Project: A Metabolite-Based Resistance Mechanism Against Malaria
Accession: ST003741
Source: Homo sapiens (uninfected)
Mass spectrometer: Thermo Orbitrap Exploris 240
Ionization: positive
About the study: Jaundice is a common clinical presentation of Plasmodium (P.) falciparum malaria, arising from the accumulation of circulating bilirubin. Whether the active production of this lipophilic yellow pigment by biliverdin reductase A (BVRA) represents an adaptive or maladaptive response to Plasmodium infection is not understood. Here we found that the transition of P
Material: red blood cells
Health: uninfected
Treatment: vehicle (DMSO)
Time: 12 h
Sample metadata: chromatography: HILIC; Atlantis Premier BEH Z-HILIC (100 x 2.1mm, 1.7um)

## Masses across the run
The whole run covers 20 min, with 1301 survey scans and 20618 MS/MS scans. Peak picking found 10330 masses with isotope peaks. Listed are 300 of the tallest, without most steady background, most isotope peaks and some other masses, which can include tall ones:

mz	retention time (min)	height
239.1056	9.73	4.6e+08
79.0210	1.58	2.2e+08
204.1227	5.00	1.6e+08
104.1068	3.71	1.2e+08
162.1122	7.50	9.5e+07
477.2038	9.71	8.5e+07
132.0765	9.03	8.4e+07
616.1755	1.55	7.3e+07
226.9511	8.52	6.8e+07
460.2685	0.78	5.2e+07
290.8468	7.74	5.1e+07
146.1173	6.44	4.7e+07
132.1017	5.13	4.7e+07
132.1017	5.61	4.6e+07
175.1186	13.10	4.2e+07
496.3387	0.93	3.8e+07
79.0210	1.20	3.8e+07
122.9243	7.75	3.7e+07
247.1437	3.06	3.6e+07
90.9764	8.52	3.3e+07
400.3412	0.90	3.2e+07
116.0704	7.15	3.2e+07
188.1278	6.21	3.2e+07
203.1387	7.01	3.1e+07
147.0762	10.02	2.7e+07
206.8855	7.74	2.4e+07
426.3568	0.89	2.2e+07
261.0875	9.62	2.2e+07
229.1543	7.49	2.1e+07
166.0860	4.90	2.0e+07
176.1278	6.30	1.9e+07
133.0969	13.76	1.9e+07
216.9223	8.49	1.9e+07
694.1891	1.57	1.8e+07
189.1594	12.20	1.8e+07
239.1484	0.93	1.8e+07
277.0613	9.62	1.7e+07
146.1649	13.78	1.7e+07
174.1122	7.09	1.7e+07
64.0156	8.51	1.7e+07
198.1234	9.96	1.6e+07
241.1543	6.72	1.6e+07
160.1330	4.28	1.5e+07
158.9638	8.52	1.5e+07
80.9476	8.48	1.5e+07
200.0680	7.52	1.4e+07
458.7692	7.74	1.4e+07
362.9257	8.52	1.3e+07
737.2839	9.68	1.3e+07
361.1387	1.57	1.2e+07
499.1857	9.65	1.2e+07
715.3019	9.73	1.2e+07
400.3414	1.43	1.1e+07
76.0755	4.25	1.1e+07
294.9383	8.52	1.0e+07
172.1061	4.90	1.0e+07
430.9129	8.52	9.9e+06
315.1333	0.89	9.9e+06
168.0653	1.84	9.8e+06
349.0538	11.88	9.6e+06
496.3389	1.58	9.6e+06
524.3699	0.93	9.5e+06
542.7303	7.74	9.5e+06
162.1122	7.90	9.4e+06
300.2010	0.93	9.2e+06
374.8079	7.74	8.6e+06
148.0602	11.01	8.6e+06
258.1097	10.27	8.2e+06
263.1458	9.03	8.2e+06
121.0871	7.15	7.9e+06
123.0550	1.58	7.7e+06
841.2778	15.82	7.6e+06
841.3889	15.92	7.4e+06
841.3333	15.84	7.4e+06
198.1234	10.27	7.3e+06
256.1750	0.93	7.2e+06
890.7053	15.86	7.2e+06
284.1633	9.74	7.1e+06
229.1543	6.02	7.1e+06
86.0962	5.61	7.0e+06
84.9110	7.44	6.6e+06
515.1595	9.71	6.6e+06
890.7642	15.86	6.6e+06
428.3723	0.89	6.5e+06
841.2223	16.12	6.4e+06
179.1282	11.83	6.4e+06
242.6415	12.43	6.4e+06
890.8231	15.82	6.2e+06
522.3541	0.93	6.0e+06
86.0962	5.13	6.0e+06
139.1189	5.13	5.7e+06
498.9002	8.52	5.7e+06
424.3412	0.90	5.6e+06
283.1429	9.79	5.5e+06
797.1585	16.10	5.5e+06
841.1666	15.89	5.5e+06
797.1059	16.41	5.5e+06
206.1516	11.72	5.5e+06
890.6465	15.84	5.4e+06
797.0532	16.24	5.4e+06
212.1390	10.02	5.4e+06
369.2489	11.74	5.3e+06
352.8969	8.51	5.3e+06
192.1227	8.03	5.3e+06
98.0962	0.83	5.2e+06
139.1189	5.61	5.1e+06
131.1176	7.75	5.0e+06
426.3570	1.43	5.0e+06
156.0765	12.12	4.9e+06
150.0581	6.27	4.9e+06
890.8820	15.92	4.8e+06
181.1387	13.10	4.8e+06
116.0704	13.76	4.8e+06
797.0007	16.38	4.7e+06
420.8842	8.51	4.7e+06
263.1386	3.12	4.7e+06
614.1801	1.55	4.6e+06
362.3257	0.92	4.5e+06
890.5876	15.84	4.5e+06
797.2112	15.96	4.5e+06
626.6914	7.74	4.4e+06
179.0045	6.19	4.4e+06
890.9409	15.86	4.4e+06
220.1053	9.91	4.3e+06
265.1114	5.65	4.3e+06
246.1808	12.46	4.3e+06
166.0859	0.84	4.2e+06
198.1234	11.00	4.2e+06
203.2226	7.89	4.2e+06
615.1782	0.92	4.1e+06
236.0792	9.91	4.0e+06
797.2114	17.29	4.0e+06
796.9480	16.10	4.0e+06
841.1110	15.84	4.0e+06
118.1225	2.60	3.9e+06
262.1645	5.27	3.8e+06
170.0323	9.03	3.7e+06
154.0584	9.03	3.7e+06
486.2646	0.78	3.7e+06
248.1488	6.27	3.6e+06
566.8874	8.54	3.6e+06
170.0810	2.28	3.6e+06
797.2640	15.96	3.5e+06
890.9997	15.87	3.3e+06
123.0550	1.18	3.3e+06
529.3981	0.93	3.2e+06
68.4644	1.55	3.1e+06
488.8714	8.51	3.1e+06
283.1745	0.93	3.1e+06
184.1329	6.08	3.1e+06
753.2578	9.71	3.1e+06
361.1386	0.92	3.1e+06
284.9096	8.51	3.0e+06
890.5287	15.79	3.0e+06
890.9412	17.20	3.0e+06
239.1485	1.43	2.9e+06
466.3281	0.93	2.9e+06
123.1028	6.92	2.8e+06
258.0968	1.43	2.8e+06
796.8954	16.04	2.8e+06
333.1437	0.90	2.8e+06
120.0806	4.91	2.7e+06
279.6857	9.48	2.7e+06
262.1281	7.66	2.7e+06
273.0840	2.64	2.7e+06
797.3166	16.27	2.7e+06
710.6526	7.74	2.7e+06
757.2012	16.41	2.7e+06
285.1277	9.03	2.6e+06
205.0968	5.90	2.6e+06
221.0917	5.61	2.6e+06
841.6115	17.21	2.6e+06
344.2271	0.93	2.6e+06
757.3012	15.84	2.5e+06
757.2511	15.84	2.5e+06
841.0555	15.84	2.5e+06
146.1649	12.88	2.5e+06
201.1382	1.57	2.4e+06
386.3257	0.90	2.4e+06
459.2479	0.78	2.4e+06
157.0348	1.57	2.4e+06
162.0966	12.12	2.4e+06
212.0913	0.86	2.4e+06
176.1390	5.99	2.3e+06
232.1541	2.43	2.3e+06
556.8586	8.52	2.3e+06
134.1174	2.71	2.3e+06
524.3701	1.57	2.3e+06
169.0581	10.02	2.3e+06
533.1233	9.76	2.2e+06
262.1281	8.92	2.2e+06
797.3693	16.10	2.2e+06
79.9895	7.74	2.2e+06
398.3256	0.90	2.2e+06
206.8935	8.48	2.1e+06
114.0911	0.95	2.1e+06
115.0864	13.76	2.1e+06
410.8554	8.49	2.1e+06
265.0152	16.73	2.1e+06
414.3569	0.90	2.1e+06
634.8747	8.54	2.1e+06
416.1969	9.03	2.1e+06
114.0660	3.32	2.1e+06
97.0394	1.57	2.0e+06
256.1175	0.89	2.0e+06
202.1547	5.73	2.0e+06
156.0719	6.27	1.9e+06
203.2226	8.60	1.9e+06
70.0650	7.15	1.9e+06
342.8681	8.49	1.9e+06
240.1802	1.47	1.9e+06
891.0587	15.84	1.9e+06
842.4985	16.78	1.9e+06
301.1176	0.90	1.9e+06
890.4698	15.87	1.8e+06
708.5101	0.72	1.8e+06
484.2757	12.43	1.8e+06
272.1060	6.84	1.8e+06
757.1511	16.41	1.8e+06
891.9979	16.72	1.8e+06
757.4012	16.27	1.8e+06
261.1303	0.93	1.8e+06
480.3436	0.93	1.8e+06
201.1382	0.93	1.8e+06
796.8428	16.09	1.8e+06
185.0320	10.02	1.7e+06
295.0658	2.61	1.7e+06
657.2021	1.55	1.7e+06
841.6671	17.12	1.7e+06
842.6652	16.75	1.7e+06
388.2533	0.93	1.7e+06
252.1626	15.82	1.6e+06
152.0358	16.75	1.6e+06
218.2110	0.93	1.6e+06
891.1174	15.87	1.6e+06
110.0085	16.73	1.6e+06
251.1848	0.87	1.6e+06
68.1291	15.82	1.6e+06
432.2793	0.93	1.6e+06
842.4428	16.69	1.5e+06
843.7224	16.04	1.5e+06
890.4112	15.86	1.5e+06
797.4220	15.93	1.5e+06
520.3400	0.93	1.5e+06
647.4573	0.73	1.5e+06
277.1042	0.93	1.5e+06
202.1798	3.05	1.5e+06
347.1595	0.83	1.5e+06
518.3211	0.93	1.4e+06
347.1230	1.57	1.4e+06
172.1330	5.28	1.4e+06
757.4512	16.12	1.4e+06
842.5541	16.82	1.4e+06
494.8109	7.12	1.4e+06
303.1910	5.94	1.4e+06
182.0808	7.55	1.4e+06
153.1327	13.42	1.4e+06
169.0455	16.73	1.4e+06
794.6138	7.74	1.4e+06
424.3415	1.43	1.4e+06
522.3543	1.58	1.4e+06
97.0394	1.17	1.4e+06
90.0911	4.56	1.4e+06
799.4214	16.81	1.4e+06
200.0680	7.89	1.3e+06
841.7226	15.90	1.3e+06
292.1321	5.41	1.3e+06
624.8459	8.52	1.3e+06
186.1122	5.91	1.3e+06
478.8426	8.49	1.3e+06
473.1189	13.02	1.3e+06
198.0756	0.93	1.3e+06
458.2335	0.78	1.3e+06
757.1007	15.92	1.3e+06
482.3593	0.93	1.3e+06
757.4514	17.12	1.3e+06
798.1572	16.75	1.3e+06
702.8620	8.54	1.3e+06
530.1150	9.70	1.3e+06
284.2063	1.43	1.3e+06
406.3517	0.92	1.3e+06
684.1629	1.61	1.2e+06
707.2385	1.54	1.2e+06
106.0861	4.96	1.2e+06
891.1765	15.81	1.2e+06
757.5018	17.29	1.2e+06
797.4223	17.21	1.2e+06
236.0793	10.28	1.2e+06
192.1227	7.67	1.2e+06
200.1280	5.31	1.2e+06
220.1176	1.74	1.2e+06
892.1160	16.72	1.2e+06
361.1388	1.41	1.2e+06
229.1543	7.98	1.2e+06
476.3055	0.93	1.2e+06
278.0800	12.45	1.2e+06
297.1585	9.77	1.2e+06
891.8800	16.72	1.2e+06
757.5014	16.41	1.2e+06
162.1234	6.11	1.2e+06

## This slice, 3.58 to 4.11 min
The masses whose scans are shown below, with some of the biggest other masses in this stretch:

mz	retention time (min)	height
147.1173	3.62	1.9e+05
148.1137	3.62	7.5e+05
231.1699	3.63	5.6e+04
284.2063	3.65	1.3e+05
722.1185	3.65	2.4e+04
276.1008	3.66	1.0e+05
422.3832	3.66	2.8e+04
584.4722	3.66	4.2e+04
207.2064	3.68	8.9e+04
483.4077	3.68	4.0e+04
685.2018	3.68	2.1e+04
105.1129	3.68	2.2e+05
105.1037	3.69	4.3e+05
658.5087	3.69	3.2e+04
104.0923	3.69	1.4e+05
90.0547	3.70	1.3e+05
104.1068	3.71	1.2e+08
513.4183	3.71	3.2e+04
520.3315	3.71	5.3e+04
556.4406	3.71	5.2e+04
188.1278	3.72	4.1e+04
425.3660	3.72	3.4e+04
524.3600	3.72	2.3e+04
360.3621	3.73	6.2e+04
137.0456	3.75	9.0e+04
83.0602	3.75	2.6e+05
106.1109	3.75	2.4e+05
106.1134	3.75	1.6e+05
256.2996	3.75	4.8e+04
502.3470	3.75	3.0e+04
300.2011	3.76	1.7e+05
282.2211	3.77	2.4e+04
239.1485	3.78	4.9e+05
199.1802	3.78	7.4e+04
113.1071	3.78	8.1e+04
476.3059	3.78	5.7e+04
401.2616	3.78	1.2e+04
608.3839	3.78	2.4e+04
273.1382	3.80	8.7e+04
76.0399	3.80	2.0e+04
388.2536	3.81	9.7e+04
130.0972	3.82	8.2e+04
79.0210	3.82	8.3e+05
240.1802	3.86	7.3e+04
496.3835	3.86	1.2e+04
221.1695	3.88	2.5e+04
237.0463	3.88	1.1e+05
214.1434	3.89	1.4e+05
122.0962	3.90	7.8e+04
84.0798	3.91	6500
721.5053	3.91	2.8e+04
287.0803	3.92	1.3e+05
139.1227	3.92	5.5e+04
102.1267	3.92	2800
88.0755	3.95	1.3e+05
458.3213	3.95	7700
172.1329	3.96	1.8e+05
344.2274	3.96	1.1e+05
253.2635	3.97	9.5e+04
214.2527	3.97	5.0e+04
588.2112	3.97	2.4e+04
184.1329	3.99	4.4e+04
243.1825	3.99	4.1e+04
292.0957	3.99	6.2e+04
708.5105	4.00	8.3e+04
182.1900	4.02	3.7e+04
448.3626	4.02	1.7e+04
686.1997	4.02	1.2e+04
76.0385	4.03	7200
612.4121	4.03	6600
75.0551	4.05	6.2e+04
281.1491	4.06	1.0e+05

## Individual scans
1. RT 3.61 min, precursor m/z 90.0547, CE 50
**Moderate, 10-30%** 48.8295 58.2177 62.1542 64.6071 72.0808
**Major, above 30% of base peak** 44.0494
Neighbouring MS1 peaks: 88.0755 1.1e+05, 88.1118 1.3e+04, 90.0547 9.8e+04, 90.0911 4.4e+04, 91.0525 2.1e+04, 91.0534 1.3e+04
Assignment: Tentatively Alanine, CC(N)C(=O)O (C3H7NO2, [M+H]+). Estimated probability 0.51.
Structure candidates for C3H7NO2 [M+H]+, most likely first:
- Alanine, CC(N)C(=O)O (51%)
- Sarcosine, CNCC(=O)O (13%)
- none of these (36%)
Assigned peaks:
- 44.0494 C2H6N+ (loss of CH2O2)

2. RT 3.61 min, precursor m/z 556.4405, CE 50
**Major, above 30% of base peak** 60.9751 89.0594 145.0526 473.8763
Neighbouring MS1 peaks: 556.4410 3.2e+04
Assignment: Tentative composition C28H62NO9+. Estimated probability 0.53.
Assigned peaks:
- 89.0594 C4H9O2+

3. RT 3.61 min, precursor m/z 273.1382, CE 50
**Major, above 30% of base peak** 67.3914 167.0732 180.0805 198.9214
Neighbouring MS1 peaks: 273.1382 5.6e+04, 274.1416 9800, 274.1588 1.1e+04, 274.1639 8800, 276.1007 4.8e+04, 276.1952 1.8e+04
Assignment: Composition C19H17N2+; not identified further. This scan alone may not settle the call. Estimated probability 0.94.
Structure candidates for C19H16N2 [M+H]+, most likely first:
- N,N'-diphenylbenzenecarboximidamide, c1ccc(N=C(Nc2ccccc2)c2ccccc2)cc1 (22%)
- N-(benzhydrylideneamino)aniline, c1ccc(NN=C(c2ccccc2)c2ccccc2)cc1 (3%)
- none of these (75%)
Assigned peaks:
- 167.0732 C12H9N+•
- 180.0805 C13H10N+ (loss of C6H7N)

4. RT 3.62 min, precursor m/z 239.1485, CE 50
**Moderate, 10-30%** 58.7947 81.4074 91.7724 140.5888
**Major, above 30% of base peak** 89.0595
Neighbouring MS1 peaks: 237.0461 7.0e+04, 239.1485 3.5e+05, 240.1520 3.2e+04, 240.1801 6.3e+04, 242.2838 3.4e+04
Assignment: Tentatively pentaethylene glycol, OCCOCCOCCOCCOCCO (C10H22O6, [M+H]+). This scan alone may not settle the call. Estimated probability 0.50.
Structure candidates for C10H22O6 [M+H]+, most likely first:
- pentaethylene glycol, OCCOCCOCCOCCOCCO (50%)
- none of these (50%)
Assigned peaks:
- 89.0595 C4H9O2+

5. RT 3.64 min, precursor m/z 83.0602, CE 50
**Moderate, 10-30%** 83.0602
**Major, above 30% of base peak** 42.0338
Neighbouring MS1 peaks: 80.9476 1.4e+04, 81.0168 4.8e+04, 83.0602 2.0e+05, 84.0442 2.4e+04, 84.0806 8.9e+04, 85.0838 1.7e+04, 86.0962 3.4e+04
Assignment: Composition C4H7N2+; not identified further. This scan alone may not settle the call. Estimated probability 0.98.
Assigned peaks:
- 42.0338 C2H4N+ (loss of C2H3N)
- 83.0602 precursor

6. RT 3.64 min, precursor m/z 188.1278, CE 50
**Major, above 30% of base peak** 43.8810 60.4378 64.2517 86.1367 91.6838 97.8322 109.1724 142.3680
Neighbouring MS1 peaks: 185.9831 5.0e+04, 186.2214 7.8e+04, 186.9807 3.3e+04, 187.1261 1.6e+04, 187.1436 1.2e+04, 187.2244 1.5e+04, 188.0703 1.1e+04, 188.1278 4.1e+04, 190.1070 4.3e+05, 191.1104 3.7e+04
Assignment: Tentative composition C9H18NO3+. This scan alone may not settle the call. Much of the strong signal is not assigned to this ion.

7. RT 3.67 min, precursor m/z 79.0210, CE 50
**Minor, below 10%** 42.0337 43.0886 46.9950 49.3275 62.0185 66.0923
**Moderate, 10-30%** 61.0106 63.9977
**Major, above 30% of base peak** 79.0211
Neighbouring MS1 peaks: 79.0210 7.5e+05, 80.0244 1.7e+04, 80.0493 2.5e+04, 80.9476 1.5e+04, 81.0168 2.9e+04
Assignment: Likely Dimethyl sulfoxide, C[S+](C)[O-] (C2H6OS, [M+H]+). Estimated probability 0.89.
Structure candidates for C2H6OS [M+H]+, most likely first:
- Dimethyl sulfoxide, C[S+](C)[O-] (89%)
- none of these (11%)
Assigned peaks:
- 46.9950 CH3S+ (loss of CH4O)
- 61.0106 C2H5S+ (loss of H2O)
- 79.0211 precursor

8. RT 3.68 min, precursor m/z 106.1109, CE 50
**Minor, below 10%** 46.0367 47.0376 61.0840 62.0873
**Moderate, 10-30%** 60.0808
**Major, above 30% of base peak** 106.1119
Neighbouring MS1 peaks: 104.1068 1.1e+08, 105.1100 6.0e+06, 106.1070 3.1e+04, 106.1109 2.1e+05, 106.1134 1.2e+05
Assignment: Mass differences fit C3H9N to 47.0376. Fragments with one fitting formula: 60.0808 C3H10N+.

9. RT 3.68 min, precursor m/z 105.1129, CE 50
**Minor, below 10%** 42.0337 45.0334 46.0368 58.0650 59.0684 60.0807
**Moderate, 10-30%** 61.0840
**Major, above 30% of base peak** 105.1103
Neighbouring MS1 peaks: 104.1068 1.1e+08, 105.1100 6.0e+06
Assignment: Fragments with one fitting formula: 60.0807 C3H10N+, 58.0650 C3H8N+.

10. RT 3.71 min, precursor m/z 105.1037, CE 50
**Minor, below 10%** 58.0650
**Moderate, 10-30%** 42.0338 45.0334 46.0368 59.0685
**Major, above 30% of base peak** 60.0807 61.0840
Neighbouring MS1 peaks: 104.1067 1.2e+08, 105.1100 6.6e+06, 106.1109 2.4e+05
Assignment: Fragments with one fitting formula: 60.0807 C3H10N+, 58.0650 C3H8N+, 45.0334 C2H5O+. The spectrum may be mixed.

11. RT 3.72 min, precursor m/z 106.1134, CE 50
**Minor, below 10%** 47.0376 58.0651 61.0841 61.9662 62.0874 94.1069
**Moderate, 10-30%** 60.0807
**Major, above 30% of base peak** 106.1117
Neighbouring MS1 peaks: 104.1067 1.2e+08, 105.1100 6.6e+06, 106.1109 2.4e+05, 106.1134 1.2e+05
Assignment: Likely Choline, C[N+](C)(C)CCO (C5H14NO, [M]+). The selected precursor is its M+2 isotope peak. Estimated probability 0.82.

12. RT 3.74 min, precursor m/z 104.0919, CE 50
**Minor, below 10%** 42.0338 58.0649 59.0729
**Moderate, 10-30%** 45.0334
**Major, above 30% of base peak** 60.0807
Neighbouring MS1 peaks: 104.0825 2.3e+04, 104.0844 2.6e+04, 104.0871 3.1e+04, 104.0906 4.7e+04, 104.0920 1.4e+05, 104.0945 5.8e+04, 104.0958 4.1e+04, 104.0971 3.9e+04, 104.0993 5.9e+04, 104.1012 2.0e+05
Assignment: Unassigned. The spectrum may be mixed.

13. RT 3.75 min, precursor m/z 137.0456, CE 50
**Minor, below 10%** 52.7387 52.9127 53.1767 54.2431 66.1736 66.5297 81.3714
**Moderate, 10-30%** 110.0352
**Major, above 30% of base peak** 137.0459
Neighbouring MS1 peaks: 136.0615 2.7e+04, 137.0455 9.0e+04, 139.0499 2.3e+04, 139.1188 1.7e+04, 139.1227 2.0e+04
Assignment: Composition C5H5N4O+; not identified further. This scan alone may not settle the call.

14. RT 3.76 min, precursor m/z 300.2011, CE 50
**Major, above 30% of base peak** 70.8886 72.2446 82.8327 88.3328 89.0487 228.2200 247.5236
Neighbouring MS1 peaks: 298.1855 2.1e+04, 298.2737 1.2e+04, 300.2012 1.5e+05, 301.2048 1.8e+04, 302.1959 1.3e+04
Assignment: Composition C12H30NO7+; not identified further. This scan alone may not settle the call. Much of the strong signal is not assigned to this ion.

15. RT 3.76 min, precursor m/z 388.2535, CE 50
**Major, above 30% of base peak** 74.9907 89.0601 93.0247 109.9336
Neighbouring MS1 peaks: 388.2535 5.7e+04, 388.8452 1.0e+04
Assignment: Likely Octaethylene glycol, OCCOCCOCCOCCOCCOCCOCCOCCO (C16H34O9, [M+NH4]+). Much of the strong signal is not assigned to this ion.

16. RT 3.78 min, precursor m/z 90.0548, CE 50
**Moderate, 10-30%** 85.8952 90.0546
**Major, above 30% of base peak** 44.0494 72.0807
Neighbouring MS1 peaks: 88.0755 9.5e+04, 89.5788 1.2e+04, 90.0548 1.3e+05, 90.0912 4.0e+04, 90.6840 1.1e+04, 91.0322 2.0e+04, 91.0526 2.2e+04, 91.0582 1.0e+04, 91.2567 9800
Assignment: Ion C3H8NO2+, likely [M+H]+ of C3H7NO2; structure open. Estimated probability 0.76.
Structure candidates for C3H7NO2 [M+H]+, most likely first:
- Alanine, CC(N)C(=O)O (14%)
- Sarcosine, CNCC(=O)O (4%)
- beta-Alanine, NCCC(=O)O (3%)
- none of these (79%)
Assigned peaks:
- 44.0494 C2H6N+ (loss of CH2O2)
- 90.0546 precursor

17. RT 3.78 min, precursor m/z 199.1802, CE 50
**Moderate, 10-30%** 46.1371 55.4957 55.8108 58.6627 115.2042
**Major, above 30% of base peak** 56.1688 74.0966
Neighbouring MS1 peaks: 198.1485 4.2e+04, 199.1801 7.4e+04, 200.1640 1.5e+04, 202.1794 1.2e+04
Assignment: Composition C11H23N2O+; not identified further. This scan alone may not settle the call. Much of the strong signal is not assigned to this ion.

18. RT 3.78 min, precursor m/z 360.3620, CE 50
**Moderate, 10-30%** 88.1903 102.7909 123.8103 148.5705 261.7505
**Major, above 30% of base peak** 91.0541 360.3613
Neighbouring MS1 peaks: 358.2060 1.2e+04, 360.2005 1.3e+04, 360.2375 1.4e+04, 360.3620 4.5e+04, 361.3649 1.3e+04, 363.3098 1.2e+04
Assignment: Composition C25H46N+; not identified further. This scan alone may not settle the call.

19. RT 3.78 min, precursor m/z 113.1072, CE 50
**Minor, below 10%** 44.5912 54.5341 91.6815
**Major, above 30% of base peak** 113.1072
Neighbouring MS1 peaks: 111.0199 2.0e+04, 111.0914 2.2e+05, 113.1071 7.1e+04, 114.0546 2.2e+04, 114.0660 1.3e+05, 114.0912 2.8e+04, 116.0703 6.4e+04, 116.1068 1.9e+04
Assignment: Composition C6H13N2+; not identified further. This scan alone may not settle the call.

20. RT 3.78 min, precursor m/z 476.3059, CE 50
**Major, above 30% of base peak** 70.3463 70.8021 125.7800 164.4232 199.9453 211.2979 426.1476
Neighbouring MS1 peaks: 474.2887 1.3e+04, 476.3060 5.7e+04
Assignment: Tentative composition C20H46NO11+. This scan alone may not settle the call. Much of the strong signal is not assigned to this ion.

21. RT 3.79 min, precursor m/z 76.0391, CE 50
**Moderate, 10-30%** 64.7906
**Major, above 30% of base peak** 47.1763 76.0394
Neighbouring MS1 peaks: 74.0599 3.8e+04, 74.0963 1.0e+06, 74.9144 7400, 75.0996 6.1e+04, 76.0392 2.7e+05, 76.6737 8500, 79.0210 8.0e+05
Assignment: Tentative composition C2H6NO2+. This scan alone may not settle the call.

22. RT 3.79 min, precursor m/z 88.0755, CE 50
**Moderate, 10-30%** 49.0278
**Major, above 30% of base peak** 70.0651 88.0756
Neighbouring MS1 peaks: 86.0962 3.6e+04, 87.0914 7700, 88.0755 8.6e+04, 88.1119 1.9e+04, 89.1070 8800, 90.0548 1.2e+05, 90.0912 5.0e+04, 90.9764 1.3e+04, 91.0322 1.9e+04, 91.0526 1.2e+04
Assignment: Ion C4H10NO+, likely [M+H]+ of C4H9NO; structure open. This scan alone may not settle the call. Estimated probability 0.82.
Structure candidates for C4H9NO [M+H]+, most likely first:
- Dimethylacetamide, CC(=O)N(C)C (22%)
- 3-aminobutan-2-one, CC(=O)C(C)N (6%)
- pyrrolidin-3-ol, OC1CCNC1 (3%)
- 2-(1-Aziridinyl)ethanol, OCCN1CC1 (3%)
- none of these (66%)
Assigned peaks:
- 70.0651 C4H8N+ (loss of H2O)
- 88.0756 precursor

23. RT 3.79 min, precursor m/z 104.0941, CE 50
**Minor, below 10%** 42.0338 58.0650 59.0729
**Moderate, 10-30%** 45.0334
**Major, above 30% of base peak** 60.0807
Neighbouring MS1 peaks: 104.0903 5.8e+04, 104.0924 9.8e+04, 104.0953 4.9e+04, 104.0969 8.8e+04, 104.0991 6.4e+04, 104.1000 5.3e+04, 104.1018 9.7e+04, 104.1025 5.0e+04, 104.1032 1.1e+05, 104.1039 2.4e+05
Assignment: Fragments with one fitting formula: 60.0807 C3H10N+, 58.0650 C3H8N+, 45.0334 C2H5O+. The spectrum may be mixed.

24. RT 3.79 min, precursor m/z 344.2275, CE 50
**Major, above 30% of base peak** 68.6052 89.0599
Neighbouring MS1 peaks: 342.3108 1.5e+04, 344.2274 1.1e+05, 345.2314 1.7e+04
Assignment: Likely heptaethylene glycol, OCCOCCOCCOCCOCCOCCOCCO (C14H30O8, [M+NH4]+). This scan alone may not settle the call. Estimated probability 0.71.
Structure candidates for C14H30O8 [M+NH4]+, most likely first:
- heptaethylene glycol, OCCOCCOCCOCCOCCOCCOCCO (71%)
- none of these (29%)
Assigned peaks:
- 89.0599 C4H9O2+ (*CCOCCO)

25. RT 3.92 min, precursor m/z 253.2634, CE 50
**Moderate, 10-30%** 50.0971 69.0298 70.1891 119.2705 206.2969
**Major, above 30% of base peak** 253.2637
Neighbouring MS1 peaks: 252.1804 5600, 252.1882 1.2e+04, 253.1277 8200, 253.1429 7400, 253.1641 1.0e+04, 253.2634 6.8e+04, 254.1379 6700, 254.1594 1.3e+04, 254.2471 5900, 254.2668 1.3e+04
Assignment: Tentative composition C16H33N2+. This scan alone may not settle the call.

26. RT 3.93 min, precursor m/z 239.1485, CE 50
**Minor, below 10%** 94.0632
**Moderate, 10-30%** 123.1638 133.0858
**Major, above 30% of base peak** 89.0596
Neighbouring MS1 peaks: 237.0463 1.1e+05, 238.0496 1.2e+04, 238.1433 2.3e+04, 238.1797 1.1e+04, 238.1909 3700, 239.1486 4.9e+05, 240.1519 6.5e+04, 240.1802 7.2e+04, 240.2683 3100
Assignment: Tentatively pentaethylene glycol, OCCOCCOCCOCCOCCO (C10H22O6, [M+H]+). Estimated probability 0.52.
Structure candidates for C10H22O6 [M+H]+, most likely first:
- pentaethylene glycol, OCCOCCOCCOCCOCCO (52%)
- none of these (48%)
Assigned peaks:
- 89.0596 C4H9O2+
- 133.0858 C6H13O3+

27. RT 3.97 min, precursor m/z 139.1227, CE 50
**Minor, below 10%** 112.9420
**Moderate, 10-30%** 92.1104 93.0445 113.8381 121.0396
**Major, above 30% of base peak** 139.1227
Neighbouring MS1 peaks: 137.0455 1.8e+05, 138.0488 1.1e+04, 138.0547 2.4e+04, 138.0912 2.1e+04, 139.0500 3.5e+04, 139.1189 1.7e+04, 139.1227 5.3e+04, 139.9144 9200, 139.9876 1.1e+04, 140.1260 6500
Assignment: Tentative composition C8H15N2+. The spectrum may be mixed.

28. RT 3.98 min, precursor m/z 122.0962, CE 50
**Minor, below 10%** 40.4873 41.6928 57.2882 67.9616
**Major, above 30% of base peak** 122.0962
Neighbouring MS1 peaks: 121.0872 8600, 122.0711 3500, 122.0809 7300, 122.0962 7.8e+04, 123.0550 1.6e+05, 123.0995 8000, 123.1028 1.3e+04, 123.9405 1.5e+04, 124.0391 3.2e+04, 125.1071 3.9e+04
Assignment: Tentative composition C8H12N+. This ion alone may not settle the call.

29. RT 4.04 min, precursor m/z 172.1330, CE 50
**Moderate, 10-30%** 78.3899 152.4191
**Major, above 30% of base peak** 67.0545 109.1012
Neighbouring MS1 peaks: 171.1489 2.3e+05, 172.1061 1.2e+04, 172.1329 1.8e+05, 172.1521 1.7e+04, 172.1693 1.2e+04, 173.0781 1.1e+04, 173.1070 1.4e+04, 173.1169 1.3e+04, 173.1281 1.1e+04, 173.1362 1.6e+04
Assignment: Composition C9H18NO2+; not identified further. Estimated probability 1.00.
Assigned peaks:
- 67.0545 C5H7+
- 109.1012 C8H13+ (loss of CH5NO2)

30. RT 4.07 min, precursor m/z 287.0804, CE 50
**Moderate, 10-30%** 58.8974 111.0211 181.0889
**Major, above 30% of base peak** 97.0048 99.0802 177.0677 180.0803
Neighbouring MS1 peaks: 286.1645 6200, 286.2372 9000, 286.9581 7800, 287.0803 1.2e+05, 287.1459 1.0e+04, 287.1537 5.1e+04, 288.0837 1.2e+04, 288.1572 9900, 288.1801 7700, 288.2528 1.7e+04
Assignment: Tentative composition C9H21O6P2+. Estimated probability 0.70.
Structure candidates for C9H20O6P2 [M+H]+, most likely first:
- CCC1(COP(C)(=O)OC)COP(C)(=O)OC1 (37%)
- none of these (63%)
Assigned peaks:
- 97.0048 CH6O3P+
- 99.0802 C6H11O+
- 111.0211 C2H8O3P+
- 177.0677 C7H14O3P+

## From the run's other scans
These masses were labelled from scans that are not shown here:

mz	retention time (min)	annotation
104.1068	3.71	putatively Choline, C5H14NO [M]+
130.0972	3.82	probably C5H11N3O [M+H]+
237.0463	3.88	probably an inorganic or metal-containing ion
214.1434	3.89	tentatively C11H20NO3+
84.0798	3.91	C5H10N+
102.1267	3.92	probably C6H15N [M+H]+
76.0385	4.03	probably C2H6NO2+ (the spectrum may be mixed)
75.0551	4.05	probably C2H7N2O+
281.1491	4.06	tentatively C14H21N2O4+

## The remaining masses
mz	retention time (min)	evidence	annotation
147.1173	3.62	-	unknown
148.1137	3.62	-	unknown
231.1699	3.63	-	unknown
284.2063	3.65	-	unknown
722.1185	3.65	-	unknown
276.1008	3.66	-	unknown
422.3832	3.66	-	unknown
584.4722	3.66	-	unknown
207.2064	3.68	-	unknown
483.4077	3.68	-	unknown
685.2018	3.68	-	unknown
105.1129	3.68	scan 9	unknown
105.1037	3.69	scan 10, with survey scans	probably an isotope peak of 104.1068
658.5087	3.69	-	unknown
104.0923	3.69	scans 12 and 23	unknown
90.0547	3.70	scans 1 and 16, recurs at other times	tentatively Alanine, C3H7NO2 [M+H]+ (perhaps background, or a peak's tail)
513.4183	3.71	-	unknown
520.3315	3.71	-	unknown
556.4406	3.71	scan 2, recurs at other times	tentatively C28H62NO9+ (perhaps background, or a peak's tail)
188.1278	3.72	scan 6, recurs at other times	tentatively C9H18NO3+ (the spectrum may be mixed) (perhaps background, or a peak's tail)
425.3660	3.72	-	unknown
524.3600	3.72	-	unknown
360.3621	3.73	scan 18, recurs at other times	probably C25H46N+ (perhaps background, or a peak's tail)
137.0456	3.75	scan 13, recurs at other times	probably C5H5N4O+ (perhaps background, or a peak's tail)
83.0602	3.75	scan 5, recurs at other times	probably C4H7N2+ (perhaps background, or a peak's tail)
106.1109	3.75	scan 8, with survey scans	probably an isotope peak of 104.1068
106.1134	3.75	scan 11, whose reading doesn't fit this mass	unknown
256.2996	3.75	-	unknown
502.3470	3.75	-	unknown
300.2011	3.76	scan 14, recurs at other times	probably C12H30NO7+ (the spectrum may be mixed) (perhaps background, or a peak's tail)
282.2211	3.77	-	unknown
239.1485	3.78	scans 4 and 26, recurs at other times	tentatively pentaethylene glycol, C10H22O6 [M+H]+, usually a lab contaminant (perhaps background, or a peak's tail)
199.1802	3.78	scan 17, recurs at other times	probably C11H23N2O+ (the spectrum may be mixed) (perhaps background, or a peak's tail)
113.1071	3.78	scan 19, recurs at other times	probably C6H13N2+ (perhaps background, or a peak's tail)
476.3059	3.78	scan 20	tentatively C20H46NO11+ (the spectrum may be mixed)
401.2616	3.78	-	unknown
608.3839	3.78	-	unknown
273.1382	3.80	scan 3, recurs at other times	probably C19H17N2+ (perhaps background, or a peak's tail)
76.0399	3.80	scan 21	tentatively C2H6NO2+
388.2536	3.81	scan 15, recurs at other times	likely Octaethylene glycol, C16H34O9 [M+NH4]+ (the spectrum may be mixed), usually a lab contaminant (perhaps background, or a peak's tail)
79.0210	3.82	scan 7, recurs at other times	likely Dimethyl sulfoxide, C2H6OS [M+H]+, usually a lab contaminant (perhaps background, or a peak's tail)
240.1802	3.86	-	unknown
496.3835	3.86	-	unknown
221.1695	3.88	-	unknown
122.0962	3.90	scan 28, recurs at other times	tentatively C8H12N+ (perhaps background, or a peak's tail)
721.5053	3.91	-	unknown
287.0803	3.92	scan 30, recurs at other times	tentatively C9H21O6P2+ (perhaps background, or a peak's tail)
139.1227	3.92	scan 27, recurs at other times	tentatively C8H15N2+ (the spectrum may be mixed) (perhaps background, or a peak's tail)
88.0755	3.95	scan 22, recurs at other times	probably C4H9NO [M+H]+ (perhaps background, or a peak's tail)
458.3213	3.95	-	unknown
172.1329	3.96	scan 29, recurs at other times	C9H18NO2+ (perhaps background, or a peak's tail)
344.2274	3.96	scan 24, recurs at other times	likely heptaethylene glycol, C14H30O8 [M+NH4]+, usually a lab contaminant (perhaps background, or a peak's tail)
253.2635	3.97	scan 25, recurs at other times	tentatively C16H33N2+ (perhaps background, or a peak's tail)
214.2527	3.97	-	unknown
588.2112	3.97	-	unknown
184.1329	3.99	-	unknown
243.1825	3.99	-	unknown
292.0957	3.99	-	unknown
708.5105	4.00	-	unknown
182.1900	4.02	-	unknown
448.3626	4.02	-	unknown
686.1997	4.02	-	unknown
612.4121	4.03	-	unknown